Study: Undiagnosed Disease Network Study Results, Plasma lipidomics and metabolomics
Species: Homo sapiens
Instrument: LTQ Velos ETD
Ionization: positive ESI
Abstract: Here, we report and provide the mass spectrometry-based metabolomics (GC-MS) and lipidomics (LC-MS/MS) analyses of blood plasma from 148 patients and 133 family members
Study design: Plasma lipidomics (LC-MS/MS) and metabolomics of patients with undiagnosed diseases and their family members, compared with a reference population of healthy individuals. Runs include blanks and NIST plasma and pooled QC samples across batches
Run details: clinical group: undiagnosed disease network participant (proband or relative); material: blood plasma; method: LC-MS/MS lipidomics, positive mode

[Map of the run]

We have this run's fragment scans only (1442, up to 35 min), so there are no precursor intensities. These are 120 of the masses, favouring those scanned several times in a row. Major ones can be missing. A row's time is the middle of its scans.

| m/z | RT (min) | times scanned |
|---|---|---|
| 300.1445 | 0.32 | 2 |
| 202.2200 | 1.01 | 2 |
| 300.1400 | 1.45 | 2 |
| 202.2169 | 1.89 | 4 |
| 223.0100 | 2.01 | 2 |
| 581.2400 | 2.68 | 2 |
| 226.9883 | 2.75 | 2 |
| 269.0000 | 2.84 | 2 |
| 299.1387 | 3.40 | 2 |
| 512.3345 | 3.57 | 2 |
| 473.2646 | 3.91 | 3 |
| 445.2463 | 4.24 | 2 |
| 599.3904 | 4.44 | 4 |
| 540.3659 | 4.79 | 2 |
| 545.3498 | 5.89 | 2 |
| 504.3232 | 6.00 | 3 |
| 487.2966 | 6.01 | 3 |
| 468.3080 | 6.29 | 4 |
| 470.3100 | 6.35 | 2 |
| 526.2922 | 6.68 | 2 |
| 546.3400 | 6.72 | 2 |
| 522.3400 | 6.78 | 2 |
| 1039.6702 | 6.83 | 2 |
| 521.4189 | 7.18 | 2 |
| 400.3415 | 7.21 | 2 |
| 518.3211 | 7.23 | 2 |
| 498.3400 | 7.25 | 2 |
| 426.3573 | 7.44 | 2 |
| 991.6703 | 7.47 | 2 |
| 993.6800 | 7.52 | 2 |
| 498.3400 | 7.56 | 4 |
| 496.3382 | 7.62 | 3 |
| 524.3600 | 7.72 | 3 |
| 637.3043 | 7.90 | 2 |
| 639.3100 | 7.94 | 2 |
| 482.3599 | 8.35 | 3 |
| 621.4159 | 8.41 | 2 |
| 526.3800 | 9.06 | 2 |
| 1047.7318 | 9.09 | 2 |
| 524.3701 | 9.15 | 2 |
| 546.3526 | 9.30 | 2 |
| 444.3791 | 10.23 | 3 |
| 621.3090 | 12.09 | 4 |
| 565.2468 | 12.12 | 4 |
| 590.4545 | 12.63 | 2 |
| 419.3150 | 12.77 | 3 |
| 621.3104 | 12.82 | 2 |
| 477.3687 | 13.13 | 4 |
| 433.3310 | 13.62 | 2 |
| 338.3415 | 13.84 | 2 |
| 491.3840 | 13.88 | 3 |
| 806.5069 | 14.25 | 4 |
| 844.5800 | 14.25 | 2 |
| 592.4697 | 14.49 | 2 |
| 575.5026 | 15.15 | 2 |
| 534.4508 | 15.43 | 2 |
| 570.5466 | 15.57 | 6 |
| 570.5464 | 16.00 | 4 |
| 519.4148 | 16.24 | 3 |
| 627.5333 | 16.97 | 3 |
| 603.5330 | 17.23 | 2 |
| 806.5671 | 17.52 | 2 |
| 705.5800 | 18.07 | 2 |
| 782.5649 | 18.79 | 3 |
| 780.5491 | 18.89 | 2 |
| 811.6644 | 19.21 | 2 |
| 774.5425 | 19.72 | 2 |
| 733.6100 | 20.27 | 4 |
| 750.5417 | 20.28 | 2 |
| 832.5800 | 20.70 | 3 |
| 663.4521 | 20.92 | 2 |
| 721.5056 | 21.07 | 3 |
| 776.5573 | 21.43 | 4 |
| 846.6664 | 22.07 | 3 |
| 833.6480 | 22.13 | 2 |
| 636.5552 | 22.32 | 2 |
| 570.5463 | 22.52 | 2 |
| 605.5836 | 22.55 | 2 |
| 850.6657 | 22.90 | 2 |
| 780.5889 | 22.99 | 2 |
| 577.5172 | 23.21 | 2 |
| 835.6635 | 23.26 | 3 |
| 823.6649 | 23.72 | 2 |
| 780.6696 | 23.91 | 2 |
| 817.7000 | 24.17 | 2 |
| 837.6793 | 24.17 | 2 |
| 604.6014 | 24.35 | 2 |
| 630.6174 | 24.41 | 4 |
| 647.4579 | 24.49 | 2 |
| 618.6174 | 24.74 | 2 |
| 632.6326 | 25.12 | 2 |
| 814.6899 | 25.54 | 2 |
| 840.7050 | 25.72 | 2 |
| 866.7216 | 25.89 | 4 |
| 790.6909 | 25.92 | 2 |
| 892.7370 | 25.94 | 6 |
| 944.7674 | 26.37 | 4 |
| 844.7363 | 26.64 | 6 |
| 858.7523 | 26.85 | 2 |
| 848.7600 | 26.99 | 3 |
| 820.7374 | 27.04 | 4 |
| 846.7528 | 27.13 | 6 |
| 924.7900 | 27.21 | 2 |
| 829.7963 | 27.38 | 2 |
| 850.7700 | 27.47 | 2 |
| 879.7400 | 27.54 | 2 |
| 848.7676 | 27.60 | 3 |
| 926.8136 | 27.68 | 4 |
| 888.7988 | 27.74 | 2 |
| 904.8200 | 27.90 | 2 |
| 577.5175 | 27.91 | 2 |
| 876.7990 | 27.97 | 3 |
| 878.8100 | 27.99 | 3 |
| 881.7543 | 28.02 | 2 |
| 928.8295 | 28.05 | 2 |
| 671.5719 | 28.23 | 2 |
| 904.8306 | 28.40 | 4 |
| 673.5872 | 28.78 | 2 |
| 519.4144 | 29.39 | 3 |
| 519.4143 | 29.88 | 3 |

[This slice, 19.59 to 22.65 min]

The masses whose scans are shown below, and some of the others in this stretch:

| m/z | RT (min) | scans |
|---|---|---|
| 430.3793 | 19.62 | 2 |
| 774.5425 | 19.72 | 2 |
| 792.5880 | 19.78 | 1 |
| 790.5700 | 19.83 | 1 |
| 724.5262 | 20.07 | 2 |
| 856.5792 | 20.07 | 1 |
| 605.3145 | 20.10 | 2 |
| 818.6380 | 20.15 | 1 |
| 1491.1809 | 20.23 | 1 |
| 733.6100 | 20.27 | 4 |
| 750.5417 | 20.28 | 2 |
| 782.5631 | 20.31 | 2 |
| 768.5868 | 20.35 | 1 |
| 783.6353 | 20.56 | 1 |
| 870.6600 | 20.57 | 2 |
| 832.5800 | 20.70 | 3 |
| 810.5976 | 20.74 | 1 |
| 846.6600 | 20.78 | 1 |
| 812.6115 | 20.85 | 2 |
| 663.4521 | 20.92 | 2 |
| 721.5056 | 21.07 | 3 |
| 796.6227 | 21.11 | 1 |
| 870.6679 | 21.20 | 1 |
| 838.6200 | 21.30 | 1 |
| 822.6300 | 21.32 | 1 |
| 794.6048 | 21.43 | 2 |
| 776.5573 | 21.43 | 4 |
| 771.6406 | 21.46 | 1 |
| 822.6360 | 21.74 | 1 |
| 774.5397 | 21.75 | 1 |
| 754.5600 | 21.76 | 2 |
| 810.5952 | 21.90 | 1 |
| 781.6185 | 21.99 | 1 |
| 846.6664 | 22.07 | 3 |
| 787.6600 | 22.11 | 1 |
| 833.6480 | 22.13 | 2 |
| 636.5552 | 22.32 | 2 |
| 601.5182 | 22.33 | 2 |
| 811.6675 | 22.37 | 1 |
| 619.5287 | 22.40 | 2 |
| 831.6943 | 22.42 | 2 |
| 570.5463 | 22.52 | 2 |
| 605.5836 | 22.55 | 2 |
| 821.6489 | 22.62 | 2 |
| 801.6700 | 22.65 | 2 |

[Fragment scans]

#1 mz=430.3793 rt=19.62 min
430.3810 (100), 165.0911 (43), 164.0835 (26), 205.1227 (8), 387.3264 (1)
Tentative formulas, best first: C25H53NO2P+, score 0.13.

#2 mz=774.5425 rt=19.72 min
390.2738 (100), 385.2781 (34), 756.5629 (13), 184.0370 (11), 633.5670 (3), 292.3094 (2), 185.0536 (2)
Tentative composition C45H77NO7P+. A better scan would help confirm this.

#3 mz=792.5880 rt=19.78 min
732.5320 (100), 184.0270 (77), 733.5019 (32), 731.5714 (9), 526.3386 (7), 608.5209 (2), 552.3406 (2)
Tentatively the lipid PC O-38:6 (C46H82NO7P, [M+H]+).

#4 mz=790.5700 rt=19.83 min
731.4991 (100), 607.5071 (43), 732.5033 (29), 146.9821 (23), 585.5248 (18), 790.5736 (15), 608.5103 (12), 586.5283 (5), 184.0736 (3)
Likely formula C44H82NO7P ([M+Na]+, ion C44H82NNaO7P+). (p = 0.73). Likely class: Glycerophospholipids.
Peaks: 146.9821 = C2H5NaO4P+ | 731.4991 = C41H73NaO7P+ | 790.5736 = C44H82NNaO7P+ (precursor)

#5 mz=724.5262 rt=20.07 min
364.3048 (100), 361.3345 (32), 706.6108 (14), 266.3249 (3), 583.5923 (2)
Tentative composition C41H75NO7P+. A better scan would help confirm this.

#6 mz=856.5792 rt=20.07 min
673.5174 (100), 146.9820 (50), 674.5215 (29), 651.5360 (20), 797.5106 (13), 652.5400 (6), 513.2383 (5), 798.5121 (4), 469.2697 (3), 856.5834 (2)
Tentatively the lipid PC 40:6 (C48H84NO8P, [M+Na]+). (p = 0.61).
Peaks: 146.9820 = C2H5NaO4P+ | 513.2383 = C27H39NaO6P+ | 797.5106 = C45H75NaO8P+ | 856.5834 = C48H84NNaO8P+ (precursor)

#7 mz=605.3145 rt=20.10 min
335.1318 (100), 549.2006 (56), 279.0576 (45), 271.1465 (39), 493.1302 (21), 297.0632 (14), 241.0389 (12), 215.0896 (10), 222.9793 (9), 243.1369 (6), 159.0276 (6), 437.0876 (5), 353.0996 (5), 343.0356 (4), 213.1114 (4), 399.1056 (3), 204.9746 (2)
Likely Bis (2,4-di-tert-butylphenyl) pentaerythritol diphosphite, CC(C)(C)c1ccc(OP2OCC3(CO2)COP(Oc2ccc(C(C)(C)C)cc2C(C)(C)C)OC3)c(C(C)(C)C)c1 (C33H50O6P2, [M+H]+). A better scan would help confirm this. (p = 0.73).
Ranked candidates for C33H50O6P2 [M+H]+: Bis (2,4-di-tert-butylphenyl) pentaerythritol diphosphite, CC(C)(C)c1ccc(OP2OCC3(CO2)COP(Oc2ccc(C(C)(C)C)cc2C(C)(C)C)OC3)c(C(C)(C)C)c1: 73% | something else: 27%
Peaks: 241.0389 = C7H15O5P2+ | 271.1465 = C14H24O3P+

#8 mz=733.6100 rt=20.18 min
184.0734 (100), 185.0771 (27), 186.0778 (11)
Tentative composition C41H84N2O6P+. What was isolated is the M+2 isotope of that ion. (p = 0.53)

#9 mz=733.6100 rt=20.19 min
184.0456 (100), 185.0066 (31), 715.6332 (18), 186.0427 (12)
Tentative composition C41H84N2O6P+. What was isolated is the M+2 isotope of that ion.

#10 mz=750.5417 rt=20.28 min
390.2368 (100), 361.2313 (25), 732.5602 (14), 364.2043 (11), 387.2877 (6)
Probably PE 38:4, C43H78NO8P, as [M+H-H2O]+. A better scan would help confirm this. (p = 0.75).
Peaks: 364.2043 = C20H31NO3P+ | 387.2877 = C25H39O3+

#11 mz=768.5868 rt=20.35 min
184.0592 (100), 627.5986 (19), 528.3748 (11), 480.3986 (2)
Tentative composition C44H83NO7P+. A better scan would help confirm this.

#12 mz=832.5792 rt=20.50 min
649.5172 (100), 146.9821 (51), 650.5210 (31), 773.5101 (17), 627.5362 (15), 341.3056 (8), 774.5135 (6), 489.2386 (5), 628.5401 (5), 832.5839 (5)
The ion is C46H84NNaO8P+. (p = 0.91). Likely class: Glycerophospholipids.
Peaks: 146.9821 = C2H5NaO4P+ | 341.3056 = C21H41O3+ | 489.2386 = C25H39NaO6P+ | 627.5362 = C41H71O4+ | 773.5101 = C43H75NaO8P+ | 832.5839 = C46H84NNaO8P+ (precursor)

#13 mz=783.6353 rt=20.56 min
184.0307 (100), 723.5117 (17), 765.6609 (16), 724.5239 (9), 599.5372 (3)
Probably SM 40:3;O2, C45H87N2O6P, as [M+H]+. A better scan would help confirm this. (p = 0.79)

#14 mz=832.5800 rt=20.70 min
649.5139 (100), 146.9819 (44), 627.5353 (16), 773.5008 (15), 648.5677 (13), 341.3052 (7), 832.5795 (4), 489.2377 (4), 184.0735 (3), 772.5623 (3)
Tentatively the lipid PC 38:4 (C46H84NO8P, [M+Na]+). (p = 0.50).
Peaks: 146.9819 = C2H5NaO4P+ | 341.3052 = C21H41O3+ | 832.5795 = C46H84NNaO8P+ (precursor)

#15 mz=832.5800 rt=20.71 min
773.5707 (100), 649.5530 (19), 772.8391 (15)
Tentatively the lipid PC 38:4 (C46H84NO8P, [M+Na]+). (p = 0.53)

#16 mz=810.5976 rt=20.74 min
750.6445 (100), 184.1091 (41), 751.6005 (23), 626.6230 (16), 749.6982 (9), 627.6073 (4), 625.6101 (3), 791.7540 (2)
Elutes with scan 14, and together they fit one molecule, C46H84NO8P, as [M+Na]+ there and [M+H]+ here. The ion is then C46H85NO8P+.

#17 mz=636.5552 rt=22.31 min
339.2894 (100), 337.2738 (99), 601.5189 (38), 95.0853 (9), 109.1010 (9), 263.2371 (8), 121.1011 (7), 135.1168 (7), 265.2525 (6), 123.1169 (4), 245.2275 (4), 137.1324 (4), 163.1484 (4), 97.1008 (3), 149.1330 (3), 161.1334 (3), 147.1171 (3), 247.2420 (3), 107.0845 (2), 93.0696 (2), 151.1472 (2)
Lipid: DG 18:1_18:2 (C39H70O5, [M+NH4]+).
Peaks: 95.0853 = C7H11+ | 109.1010 = C8H13+ | 121.1011 = C9H13+ | 123.1169 = C9H15+ | 135.1168 = C10H15+ | 245.2275 = C18H29+ | 263.2371 = C18H31O+ | 265.2525 = C18H33O+ | 337.2738 = C21H37O3+ | 339.2894 = C21H39O3+ | 601.5189 = C39H69O4+

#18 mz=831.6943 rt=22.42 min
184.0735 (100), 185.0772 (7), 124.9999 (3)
Likely formula C47H95N2O7P ([M+H]+, ion C47H96N2O7P+). (p = 0.85).
Peaks: 184.0735 = C5H15NO4P+

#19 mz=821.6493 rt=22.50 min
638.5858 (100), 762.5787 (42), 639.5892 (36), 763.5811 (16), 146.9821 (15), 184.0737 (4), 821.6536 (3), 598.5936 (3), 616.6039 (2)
Likely formula C46H91N2O6P ([M+Na]+, ion C46H91N2NaO6P+). (p = 0.99). Likely class: Sphingolipids.
Peaks: 146.9821 = C2H5NaO4P+ | 762.5787 = C43H82NNaO6P+ | 821.6536 = C46H91N2NaO6P+ (precursor)

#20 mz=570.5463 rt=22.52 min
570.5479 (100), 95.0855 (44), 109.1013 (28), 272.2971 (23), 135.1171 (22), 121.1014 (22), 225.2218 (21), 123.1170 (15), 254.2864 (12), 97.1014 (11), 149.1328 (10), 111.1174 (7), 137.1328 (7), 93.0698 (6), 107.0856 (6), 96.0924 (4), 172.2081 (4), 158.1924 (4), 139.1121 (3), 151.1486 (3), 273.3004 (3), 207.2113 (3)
By mass alone: 151.1486 C11H19+, 149.1328 C11H17+, 139.1121 C9H15O+, 137.1328 C10H17+, 135.1171 C10H15+, 123.1170 C9H15+, 121.1014 C9H13+, 111.1174 C8H15+, 109.1013 C8H13+, 107.0856 C8H11+, 97.1014 C7H13+, 95.0855 C7H11+, 93.0698 C7H9+.

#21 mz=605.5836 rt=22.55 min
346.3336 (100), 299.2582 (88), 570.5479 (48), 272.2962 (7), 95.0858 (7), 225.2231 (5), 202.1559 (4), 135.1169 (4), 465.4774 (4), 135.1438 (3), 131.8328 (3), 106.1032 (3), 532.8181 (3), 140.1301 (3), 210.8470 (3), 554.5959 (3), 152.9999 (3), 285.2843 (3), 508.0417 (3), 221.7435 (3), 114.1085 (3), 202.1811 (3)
Neutral losses: H2O + NH3 to 570.5479. By mass alone: 95.0858 C7H11+.

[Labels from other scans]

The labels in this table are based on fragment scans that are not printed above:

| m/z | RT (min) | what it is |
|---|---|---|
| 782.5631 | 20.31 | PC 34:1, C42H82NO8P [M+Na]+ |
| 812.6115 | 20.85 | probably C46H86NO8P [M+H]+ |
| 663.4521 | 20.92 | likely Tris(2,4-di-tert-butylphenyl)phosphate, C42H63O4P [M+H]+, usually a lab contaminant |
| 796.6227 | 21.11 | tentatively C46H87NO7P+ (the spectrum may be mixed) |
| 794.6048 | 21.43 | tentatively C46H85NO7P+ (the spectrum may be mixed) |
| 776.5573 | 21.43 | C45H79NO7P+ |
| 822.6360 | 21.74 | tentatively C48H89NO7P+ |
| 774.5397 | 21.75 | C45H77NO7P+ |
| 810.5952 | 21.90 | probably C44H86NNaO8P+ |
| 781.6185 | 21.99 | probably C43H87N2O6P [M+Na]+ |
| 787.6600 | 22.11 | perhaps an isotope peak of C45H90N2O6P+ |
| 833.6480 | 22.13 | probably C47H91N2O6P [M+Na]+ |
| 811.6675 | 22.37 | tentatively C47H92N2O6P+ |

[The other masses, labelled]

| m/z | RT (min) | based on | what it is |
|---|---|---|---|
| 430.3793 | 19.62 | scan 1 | not assigned |
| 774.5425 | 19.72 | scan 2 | tentatively C45H77NO7P+ |
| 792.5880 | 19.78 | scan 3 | tentatively PC O-38:6, C46H82NO7P [M+H]+ |
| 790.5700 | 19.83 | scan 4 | probably C44H82NO7P [M+Na]+ |
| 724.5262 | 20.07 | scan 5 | tentatively C41H75NO7P+ |
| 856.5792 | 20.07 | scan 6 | tentatively PC 40:6, C48H84NO8P [M+Na]+ |
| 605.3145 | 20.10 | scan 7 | likely Bis (2,4-di-tert-butylphenyl) pentaerythritol diphosphite, C33H50O6P2 [M+H]+, usually a lab contaminant |
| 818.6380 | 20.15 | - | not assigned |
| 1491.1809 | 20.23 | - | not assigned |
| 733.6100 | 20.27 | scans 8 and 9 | perhaps an isotope peak of C41H84N2O6P+ |
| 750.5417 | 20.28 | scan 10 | likely PE 38:4, C43H78NO8P [M+H-H2O]+ |
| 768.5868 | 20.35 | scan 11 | tentatively C44H83NO7P+ |
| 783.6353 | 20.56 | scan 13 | likely SM 40:3;O2, C45H87N2O6P [M+H]+ |
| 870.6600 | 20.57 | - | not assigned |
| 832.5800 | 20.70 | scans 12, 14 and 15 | tentatively PC 38:4, C46H84NO8P [M+Na]+ |
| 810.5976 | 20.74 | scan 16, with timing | probably [M+H]+ of the molecule that gives 832.5800 (tentatively PC 38:4) |
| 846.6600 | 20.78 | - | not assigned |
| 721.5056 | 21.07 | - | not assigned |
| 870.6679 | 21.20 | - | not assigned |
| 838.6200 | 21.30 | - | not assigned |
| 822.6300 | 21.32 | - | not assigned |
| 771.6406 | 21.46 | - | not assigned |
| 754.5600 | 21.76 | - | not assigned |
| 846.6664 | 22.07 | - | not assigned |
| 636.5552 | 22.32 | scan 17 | DG 18:1_18:2, C39H70O5 [M+NH4]+ |
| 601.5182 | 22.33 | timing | probably [M+H-H2O]+ of the molecule that gives 636.5552 (DG 18:1_18:2) |
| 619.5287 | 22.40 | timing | probably [M+H]+ of the molecule that gives 636.5552 (DG 18:1_18:2) |
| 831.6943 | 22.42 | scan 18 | probably C47H95N2O7P [M+H]+ |
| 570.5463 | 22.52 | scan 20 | not assigned |
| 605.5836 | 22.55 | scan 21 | not assigned |
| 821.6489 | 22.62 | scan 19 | probably C46H91N2O6P [M+Na]+ |
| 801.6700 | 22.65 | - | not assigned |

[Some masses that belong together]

- At 20.70 min, 2 masses probably come from one molecule, tentatively PC 38:4 (C46H84NO8P): 832.5800 [M+Na]+ and 810.5976 [M+H]+.
- At 22.32 min, 3 masses probably come from one molecule, DG 18:1_18:2 (C39H70O5): 636.5552 [M+NH4]+, 619.5287 [M+H]+ and 601.5182 [M+H-H2O]+.